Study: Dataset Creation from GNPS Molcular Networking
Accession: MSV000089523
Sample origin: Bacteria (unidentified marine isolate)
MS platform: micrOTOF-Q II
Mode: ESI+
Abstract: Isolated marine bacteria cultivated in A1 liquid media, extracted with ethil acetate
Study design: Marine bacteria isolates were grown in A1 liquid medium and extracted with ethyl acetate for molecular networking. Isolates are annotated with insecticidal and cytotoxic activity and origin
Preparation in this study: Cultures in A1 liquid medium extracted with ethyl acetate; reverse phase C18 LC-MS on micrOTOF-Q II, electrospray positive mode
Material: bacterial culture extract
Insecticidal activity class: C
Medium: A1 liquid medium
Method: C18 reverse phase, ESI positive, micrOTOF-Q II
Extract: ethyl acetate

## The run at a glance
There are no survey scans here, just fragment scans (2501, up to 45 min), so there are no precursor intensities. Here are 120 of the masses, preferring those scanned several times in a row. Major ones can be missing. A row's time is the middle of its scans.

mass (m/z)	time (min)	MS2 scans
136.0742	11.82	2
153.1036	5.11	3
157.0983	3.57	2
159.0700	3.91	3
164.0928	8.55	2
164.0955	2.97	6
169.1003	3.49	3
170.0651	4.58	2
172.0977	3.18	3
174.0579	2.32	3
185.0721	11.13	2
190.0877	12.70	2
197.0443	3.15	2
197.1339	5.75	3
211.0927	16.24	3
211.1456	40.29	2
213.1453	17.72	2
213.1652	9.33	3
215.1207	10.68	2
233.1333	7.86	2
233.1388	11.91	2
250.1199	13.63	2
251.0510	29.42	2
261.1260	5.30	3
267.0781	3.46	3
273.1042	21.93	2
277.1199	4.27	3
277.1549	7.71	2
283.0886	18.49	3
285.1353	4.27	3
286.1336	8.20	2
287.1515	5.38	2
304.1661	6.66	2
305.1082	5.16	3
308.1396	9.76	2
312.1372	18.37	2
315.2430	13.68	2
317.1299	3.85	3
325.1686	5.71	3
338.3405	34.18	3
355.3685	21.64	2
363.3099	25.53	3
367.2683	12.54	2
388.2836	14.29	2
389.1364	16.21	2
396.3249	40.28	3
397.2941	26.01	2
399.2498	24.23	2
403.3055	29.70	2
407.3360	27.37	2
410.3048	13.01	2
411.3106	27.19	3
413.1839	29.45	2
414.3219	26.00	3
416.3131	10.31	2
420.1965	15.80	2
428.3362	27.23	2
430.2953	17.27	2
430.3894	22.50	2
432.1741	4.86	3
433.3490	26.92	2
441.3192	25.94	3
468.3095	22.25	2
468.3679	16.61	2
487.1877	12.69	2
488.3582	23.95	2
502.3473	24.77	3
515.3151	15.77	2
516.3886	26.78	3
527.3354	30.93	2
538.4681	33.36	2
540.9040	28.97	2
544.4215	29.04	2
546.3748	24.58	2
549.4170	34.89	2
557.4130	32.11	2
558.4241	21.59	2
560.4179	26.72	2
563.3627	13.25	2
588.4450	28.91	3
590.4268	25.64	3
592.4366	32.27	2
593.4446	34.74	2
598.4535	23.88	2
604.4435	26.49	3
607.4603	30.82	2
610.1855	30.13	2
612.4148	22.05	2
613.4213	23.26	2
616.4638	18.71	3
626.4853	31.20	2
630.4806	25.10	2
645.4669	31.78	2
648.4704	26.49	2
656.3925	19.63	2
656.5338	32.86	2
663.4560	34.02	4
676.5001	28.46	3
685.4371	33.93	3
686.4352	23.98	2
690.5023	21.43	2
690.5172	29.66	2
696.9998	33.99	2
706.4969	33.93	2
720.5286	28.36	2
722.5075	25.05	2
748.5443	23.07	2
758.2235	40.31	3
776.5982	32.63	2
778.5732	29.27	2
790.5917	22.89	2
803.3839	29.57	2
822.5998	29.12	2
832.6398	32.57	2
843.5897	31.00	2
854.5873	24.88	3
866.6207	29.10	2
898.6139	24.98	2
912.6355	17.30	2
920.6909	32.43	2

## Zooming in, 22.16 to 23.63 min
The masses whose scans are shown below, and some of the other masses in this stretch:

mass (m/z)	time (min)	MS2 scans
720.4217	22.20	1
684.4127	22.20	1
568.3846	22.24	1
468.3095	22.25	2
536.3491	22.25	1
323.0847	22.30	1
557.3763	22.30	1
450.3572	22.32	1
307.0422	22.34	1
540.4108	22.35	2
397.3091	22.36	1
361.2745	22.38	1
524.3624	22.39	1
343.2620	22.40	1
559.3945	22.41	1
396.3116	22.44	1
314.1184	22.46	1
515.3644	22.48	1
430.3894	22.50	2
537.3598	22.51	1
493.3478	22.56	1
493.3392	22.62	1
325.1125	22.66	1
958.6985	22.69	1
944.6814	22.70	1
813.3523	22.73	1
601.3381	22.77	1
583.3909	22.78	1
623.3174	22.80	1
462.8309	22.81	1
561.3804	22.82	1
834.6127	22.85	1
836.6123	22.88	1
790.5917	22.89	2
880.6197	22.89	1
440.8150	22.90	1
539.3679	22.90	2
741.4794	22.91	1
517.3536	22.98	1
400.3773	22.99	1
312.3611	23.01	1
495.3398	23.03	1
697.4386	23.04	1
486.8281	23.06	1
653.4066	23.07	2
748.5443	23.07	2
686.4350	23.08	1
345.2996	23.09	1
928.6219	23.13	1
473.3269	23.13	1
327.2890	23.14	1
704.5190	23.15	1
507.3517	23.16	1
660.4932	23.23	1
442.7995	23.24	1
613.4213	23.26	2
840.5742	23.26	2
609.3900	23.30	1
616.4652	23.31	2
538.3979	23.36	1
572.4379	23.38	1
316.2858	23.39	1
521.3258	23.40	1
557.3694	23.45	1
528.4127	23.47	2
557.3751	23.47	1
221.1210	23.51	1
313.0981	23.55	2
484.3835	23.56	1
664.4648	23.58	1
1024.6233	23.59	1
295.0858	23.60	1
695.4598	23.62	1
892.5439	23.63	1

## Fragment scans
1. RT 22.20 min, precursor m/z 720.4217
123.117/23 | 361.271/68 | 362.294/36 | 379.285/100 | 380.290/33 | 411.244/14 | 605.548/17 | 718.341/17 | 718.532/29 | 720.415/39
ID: Small ions: 123.117 C9H15+. No confident formula. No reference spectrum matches.

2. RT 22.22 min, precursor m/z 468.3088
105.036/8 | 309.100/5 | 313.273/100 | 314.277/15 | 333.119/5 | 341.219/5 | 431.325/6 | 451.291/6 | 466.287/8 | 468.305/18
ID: Ion formula C22H47NO7P+; adduct and structure open. Likely class: Glycerophospholipids. A better scan would help confirm this.
Assigned peaks: 468.305: C22H47NO7P+ (precursor) | 341.219: C19H34O3P+ | 313.273: C19H37O3+

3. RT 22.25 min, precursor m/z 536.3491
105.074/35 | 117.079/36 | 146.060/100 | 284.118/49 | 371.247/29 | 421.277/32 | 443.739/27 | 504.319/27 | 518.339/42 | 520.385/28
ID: Precursor loses H2O to 518.339, CH4O to 504.319. Tentative formulas, best first: C32H46N3O4+, score 0.13. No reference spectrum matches.

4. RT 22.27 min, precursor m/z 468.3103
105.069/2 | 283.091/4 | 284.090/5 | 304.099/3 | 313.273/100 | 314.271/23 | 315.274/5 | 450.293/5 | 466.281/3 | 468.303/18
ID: Ion formula C22H47NO7P+; adduct and structure open.
Assigned peaks: 468.303: C22H47NO7P+ (precursor) | 450.293: C22H45NO6P+ | 313.273: C19H37O3+ | 284.090: C9H19NO7P+

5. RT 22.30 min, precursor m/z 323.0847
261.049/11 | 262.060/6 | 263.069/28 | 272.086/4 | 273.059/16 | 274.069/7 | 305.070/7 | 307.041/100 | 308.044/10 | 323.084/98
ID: Ion formula C18H15N2O2S+; adduct and structure open. A better scan would help confirm this. Much of the strong signal is not assigned to this ion.

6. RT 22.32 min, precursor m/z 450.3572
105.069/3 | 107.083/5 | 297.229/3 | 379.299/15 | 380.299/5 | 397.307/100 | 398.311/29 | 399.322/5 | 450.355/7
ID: Likely formula C27H44O4 ([M+NH4]+, ion C27H48NO4+).
Chance of each structure for C27H44O4 [M+NH4]+: 3beta,7alpha-Dihydroxy-5-cholestenoate, CC(CCCC(C)C1CCC2C3C(O)C=C4CC(O)CCC4(C)C3CCC12C)C(=O)O: 0.24 | CC12CCC3C(C(CCCCCCCC(=O)O)CC4CC(=O)CCC43C)C1CCC2O: 0.05 | not listed: 0.71
Assigned peaks: 450.355: C27H48NO4+ (precursor) | 397.307: C27H41O2+ | 379.299: C27H39O+

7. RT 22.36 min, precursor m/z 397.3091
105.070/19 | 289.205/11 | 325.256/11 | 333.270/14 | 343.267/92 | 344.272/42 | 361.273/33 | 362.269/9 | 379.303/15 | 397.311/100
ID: Elutes with scan 6, and together they fit one molecule, C27H44O4, as [M+NH4]+ there and [M+H-2H2O]+ here. So this ion is probably C27H41O2+.

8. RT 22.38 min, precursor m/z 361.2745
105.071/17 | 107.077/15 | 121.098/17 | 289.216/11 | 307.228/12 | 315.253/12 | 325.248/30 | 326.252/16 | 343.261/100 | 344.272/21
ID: Ion formula C23H37O3+; adduct and structure open.
Assigned peaks: 343.261: C23H35O2+ | 325.248: C23H33O+ | 307.228: C19H31O3+ | 289.216: C19H29O2+ | 105.071: C8H9+

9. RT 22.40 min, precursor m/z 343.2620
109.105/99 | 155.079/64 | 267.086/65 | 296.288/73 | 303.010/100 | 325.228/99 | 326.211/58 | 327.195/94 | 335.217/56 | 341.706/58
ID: Best ion formula, uncertain: C23H35O2+. This ion alone may not settle the call. Much of the strong signal is not assigned to this ion.

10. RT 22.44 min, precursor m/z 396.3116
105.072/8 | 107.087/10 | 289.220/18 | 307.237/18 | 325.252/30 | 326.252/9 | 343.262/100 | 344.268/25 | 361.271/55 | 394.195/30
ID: Best ion formula, uncertain: C23H42NO4+.
Assigned peaks: 361.271: C23H37O3+ | 343.262: C23H35O2+ | 325.252: C23H33O+

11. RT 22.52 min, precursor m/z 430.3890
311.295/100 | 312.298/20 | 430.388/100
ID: Tentatively bis(2-hydroxyethyl)-methyl-(2-octadecanoyloxyethyl)azanium, CCCCCCCCCCCCCCCCCC(=O)OCC[N+](C)(CCO)CCO or a related isomer (C25H52NO4, [M]+).
Assigned peaks: 430.388: C25H52NO4+ (precursor) | 311.295: C20H39O2+

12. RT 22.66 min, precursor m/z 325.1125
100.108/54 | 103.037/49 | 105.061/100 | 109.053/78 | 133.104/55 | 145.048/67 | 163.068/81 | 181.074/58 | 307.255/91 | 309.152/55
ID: Precursor loses C6H12O6 to 145.048. Small ions: 103.037 C4H7O3+. No confident formula. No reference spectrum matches.

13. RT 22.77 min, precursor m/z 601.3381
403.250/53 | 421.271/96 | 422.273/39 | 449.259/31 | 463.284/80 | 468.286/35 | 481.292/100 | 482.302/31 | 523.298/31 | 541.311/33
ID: Best ion formula, uncertain: C34H49O9+.
Assigned peaks: 541.311: C32H45O7+ | 523.298: C32H43O6+ | 481.292: C30H41O5+ | 421.271: C28H37O3+ | 403.250: C24H35O5+

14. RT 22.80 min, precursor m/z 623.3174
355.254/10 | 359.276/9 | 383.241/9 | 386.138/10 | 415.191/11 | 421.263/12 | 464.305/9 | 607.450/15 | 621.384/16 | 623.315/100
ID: Best ion formula, uncertain: C34H48NaO9+. This ion alone may not settle the call.

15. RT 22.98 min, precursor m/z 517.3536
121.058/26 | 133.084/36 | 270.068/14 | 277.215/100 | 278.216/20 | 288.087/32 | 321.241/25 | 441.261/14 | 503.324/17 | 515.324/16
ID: No confident formula. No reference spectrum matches.

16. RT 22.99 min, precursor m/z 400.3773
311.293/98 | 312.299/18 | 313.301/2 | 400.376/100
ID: Tentatively 2-hydroxyethyl-dimethyl-(2-octadecanoyloxyethyl)azanium, CCCCCCCCCCCCCCCCCC(=O)OCC[N+](C)(C)CCO or a related isomer (C24H50NO3, [M]+).
Assigned peaks: 400.376: C24H50NO3+ (precursor) | 311.293: C20H39O2+

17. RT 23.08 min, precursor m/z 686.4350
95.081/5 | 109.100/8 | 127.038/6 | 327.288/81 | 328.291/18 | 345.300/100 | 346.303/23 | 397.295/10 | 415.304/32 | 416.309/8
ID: Best ion formula, uncertain: C32H64NO14+.
Assigned peaks: 415.304: C23H43O6+ | 345.300: C20H41O4+ | 327.288: C20H39O3+ | 127.038: C6H7O3+ | 109.100: C8H13+

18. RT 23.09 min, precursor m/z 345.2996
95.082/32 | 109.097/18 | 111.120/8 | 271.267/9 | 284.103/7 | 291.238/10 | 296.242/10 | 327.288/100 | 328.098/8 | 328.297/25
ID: Tentatively the lipid MG 17:0 (C20H40O4, [M+H]+).
Assigned peaks: 327.288: C20H39O3+

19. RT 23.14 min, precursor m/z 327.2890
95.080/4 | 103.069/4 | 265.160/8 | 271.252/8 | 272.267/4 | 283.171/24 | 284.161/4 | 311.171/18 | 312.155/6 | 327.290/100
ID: Best ion formula, uncertain: C20H39O3+. This ion alone may not settle the call.

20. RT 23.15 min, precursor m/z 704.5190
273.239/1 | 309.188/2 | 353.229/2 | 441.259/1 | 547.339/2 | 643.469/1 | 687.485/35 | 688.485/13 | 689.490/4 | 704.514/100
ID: Precursor loses NH3 to 687.485. Tentative formulas, best first: C38H75NO8P+, score 0.17. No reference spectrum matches.

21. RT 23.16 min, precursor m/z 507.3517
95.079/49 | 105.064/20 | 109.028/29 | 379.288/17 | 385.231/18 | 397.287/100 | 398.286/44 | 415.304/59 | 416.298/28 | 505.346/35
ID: Small ions: 105.064 C3H9N2O2+. No confident formula. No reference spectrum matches.

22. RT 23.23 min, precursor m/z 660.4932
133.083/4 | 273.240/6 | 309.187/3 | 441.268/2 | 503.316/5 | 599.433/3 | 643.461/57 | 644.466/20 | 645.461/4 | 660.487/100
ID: Tentatively CCCCCCCCCCOCCOCCOCCOCCOCCOCCOCCOCCOCCOCCOCCO or a related isomer (C32H66O12, [M+NH4]+).
Assigned peaks: 660.487: C32H70NO12+ (precursor) | 643.461: C32H67O12+ | 599.433: C30H63O11+ | 273.240: C16H33O3+

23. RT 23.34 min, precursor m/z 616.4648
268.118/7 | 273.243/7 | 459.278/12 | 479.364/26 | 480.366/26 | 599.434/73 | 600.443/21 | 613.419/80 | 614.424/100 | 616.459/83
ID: Ion formula C30H66NO11+; adduct and structure open. A better scan would help confirm this.

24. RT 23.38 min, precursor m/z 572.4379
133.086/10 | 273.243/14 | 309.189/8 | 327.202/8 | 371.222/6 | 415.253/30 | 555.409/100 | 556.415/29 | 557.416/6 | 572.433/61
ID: Likely formula C28H58O10 ([M+NH4]+, ion C28H62NO10+).
Chance of each structure for C28H58O10 [M+NH4]+: CCCCCCCCCCOCCOCCOCCOCCOCCOCCOCCOCCOCCO: 0.49 | CC(C)CCCCCCCOCCOCCOCCOCCOCCOCCOCCOCCOCCO: 0.04 | not listed: 0.47
Assigned peaks: 572.433: C28H62NO10+ (precursor) | 555.409: C28H59O10+ | 415.253: C18H39O10+ | 371.222: C16H35O9+ | 327.202: C14H31O8+ | 309.189: C14H29O7+ | 133.086: C6H13O3+

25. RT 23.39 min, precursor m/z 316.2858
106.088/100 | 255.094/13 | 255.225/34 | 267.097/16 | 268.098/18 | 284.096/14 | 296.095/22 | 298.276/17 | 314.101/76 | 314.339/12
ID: Precursor loses H2O to 298.276. No confident formula. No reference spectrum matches.

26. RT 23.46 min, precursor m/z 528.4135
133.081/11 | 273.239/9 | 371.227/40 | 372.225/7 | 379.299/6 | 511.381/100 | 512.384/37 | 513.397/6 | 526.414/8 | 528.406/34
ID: Likely formula C26H54O9 ([M+NH4]+, ion C26H58NO9+).
Chance of each structure for C26H54O9 [M+NH4]+: CCCCCCCCCCOCCOCCOCCOCCOCCOCCOCCOCCO: 0.48 | CC(C)CCCCCCCOCCOCCOCCOCCOCCOCCOCCOCCO: 0.05 | CCCCCC(CCC)COCCOCCOCCOCCOCCOCCOCCOCCO: 0.04 | not listed: 0.43
Assigned peaks: 528.406: C26H58NO9+ (precursor) | 511.381: C26H55O9+ | 372.225: C15H34NO9+ | 371.227: C16H35O9+ | 273.239: C16H33O3+

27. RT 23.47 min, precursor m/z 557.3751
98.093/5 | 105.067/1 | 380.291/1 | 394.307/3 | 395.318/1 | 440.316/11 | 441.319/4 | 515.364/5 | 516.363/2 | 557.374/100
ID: Precursor loses C2H2O to 515.364, C6H10O5 to 395.318. No confident formula. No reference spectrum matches.

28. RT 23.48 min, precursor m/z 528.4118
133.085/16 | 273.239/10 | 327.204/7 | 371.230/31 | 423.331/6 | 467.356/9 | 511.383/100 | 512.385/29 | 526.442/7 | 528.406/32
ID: Likely formula C26H54O9 ([M+NH4]+, ion C26H58NO9+).
Chance of each structure for C26H54O9 [M+NH4]+: CCCCCCCCCCOCCOCCOCCOCCOCCOCCOCCOCCO: 0.48 | CC(C)CCCCCCCOCCOCCOCCOCCOCCOCCOCCOCCO: 0.05 | CCCCCC(CCC)COCCOCCOCCOCCOCCOCCOCCOCCO: 0.04 | not listed: 0.43
Assigned peaks: 528.406: C26H58NO9+ (precursor) | 511.383: C26H55O9+ | 467.356: C24H51O8+ | 423.331: C22H47O7+ | 371.230: C16H35O9+ | 273.239: C16H33O3+ | 133.085: C6H13O3+

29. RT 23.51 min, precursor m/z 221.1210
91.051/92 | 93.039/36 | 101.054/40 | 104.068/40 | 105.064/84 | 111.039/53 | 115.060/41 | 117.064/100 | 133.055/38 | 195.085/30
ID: Small ions: 105.064 C3H9N2O2+, 104.068 C4H10NO2+. No confident formula. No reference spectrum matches.

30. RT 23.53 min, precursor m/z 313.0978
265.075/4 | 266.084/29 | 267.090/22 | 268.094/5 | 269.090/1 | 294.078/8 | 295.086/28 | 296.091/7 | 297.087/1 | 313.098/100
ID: Likely formula C20H12N2O2 ([M+H]+, ion C20H13N2O2+).
Chance of each structure for C20H12N2O2 [M+H]+: 5,8-dihydroquinolino[4,3-b]acridine-6,13-dione, O=c1c2ccccc2[nH]c2cc3c(=O)[nH]c4ccccc4c3cc12: 0.19 | 5,12-dihydroquinolino[4,3-j]phenanthridine-6,13-dione, O=c1[nH]c2ccccc2c2cc3c(=O)[nH]c4ccccc4c3cc12: 0.13 | O=c1[nH]c2ccccc2c2c1c(=O)[nH]c1c3ccccc3ccc12: 0.10 | Quinacridone, O=c1c2ccccc2[nH]c2cc3c(=O)c4ccccc4[nH]c3cc12: 0.07 | 5,13-dihydroquinolino[2,3-a]acridine-8,14-dione, O=c1c2ccccc2[nH]c2c1ccc1[nH]c3ccccc3c(=O)c12: 0.04 | not listed: 0.47
Assigned peaks: 313.098: C20H13N2O2+ (precursor) | 295.086: C20H11N2O+ | 267.090: C19H11N2+

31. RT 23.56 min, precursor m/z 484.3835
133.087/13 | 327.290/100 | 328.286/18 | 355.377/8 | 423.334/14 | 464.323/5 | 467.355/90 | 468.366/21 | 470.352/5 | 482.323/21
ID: Ion formula C24H54NO8+; adduct and structure open. A better scan would help confirm this.

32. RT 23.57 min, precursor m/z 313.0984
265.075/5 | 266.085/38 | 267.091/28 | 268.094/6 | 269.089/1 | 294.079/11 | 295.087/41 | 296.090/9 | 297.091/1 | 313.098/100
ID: Likely formula C20H12N2O2 ([M+H]+, ion C20H13N2O2+).
Chance of each structure for C20H12N2O2 [M+H]+: 5,8-dihydroquinolino[4,3-b]acridine-6,13-dione, O=c1c2ccccc2[nH]c2cc3c(=O)[nH]c4ccccc4c3cc12: 0.19 | 5,12-dihydroquinolino[4,3-j]phenanthridine-6,13-dione, O=c1[nH]c2ccccc2c2cc3c(=O)[nH]c4ccccc4c3cc12: 0.13 | O=c1[nH]c2ccccc2c2c1c(=O)[nH]c1c3ccccc3ccc12: 0.10 | Quinacridone, O=c1c2ccccc2[nH]c2cc3c(=O)c4ccccc4[nH]c3cc12: 0.07 | 5,13-dihydroquinolino[2,3-a]acridine-8,14-dione, O=c1c2ccccc2[nH]c2c1ccc1[nH]c3ccccc3c(=O)c12: 0.04 | not listed: 0.47
Assigned peaks: 313.098: C20H13N2O2+ (precursor) | 295.087: C20H11N2O+ | 267.091: C19H11N2+

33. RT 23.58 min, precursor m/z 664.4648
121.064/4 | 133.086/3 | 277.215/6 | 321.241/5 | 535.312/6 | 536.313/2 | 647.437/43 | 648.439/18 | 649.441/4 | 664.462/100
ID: Likely formula C34H62O11 ([M+NH4]+, ion C34H66NO11+).
Chance of each structure for C34H62O11 [M+NH4]+: Oxtoxynol-10, CC(C)(C)CC(C)(C)c1ccc(OCCOCCOCCOCCOCCOCCOCCOCCOCCOCCO)cc1: 0.48 | CCCCCC(C)(C)c1ccc(OCCOCCOCCOCCOCCOCCOCCOCCOCCOCCO)cc1: 0.07 | CCCCCCCCc1ccc(OCCOCCOCCOCCOCCOCCOCCOCCOCCOCCO)cc1: 0.04 | CCCCCCCCc1ccccc1OCCOCCOCCOCCOCCOCCOCCOCCOCCOCCO: 0.04 | not listed: 0.37
Assigned peaks: 664.462: C34H66NO11+ (precursor) | 647.437: C34H63O11+ | 535.312: C26H47O11+ | 321.241: C20H33O3+ | 277.215: C18H29O2+ | 133.086: C6H13O3+ | 121.064: C8H9O+

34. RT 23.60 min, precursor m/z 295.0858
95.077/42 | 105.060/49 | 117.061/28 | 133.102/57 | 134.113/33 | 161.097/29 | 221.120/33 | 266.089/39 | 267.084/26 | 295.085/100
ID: Best ion formula, uncertain: C20H11N2O+. This ion alone may not settle the call. Much of the strong signal is not assigned to this ion.

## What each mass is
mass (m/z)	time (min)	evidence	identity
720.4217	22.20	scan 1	unknown
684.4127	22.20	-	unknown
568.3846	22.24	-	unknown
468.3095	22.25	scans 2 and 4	probably C22H47NO7P+
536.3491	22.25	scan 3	unknown
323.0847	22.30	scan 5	probably C18H15N2O2S+ (the spectrum may be mixed)
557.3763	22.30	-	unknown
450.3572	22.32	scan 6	probably C27H44O4 [M+NH4]+
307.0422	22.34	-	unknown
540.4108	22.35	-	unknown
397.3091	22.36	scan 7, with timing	probably [M+H-2H2O]+ of the molecule that gives 450.3572 (C27H44O4)
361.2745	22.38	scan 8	C23H37O3+
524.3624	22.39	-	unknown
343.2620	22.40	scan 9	tentatively C23H35O2+ (the spectrum may be mixed)
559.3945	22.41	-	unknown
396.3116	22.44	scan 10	tentatively C23H42NO4+
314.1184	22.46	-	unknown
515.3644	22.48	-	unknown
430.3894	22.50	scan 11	tentatively bis(2-hydroxyethyl)-methyl-(2-octadecanoyloxyethyl)azanium or an isomer, C25H52NO4 [M]+, usually a lab contaminant
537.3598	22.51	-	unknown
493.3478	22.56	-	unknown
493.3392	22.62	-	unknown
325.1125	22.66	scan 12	unknown
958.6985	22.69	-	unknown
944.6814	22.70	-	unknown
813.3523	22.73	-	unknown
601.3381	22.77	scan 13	tentatively C34H49O9+
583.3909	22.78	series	probably a PEG-type polymer or detergent, one of a series 44.026 Da apart in neutral mass
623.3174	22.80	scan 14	tentatively C34H48NaO9+
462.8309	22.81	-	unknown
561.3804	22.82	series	probably a PEG-type polymer or detergent, one of a series 44.026 Da apart in neutral mass
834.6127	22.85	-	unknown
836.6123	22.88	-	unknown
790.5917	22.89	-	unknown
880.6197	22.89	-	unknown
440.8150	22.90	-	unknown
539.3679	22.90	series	probably a PEG-type polymer or detergent, one of a series 44.026 Da apart in neutral mass
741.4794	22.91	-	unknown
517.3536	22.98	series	probably a PEG-type polymer or detergent, one of a series 44.026 Da apart in neutral mass
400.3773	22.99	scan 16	tentatively 2-hydroxyethyl-dimethyl-(2-octadecanoyloxyethyl)azanium or an isomer, C24H50NO3 [M]+, usually a lab contaminant
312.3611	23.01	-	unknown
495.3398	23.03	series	probably a PEG-type polymer or detergent, one of a series 44.026 Da apart in neutral mass
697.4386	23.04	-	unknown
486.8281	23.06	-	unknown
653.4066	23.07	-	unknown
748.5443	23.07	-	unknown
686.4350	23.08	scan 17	tentatively C32H64NO14+
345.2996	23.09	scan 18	tentatively MG 17:0, C20H40O4 [M+H]+
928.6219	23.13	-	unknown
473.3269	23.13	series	probably a PEG-type polymer or detergent, one of a series 44.026 Da apart in neutral mass
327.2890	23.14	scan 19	tentatively C20H39O3+
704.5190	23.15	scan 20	unknown
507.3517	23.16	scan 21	unknown
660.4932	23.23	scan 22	tentatively CCCCCCCCCCOCCOCCOCCOCCOCCOCCOCCOCCOCCOCCOCCO or an isomer, C32H66O12 [M+NH4]+, usually a lab contaminant
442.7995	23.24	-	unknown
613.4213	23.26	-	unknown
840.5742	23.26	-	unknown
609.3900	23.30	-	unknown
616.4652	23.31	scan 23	probably C30H66NO11+
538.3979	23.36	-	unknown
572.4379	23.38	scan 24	probably C28H58O10 [M+NH4]+
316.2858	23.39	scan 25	unknown
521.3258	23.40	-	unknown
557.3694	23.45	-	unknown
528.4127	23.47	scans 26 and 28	probably C26H54O9 [M+NH4]+
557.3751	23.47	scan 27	unknown
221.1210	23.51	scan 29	unknown
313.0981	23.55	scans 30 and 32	probably C20H12N2O2 [M+H]+
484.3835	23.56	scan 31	probably C24H54NO8+
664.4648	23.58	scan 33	probably C34H62O11 [M+NH4]+
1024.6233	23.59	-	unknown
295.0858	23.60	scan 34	tentatively C20H11N2O+ (the spectrum may be mixed)
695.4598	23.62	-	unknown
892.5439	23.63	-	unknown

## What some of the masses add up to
- At 22.32 min, 2 masses probably come from one molecule, C27H44O4: 450.3572 [M+NH4]+ and 397.3091 [M+H-2H2O]+.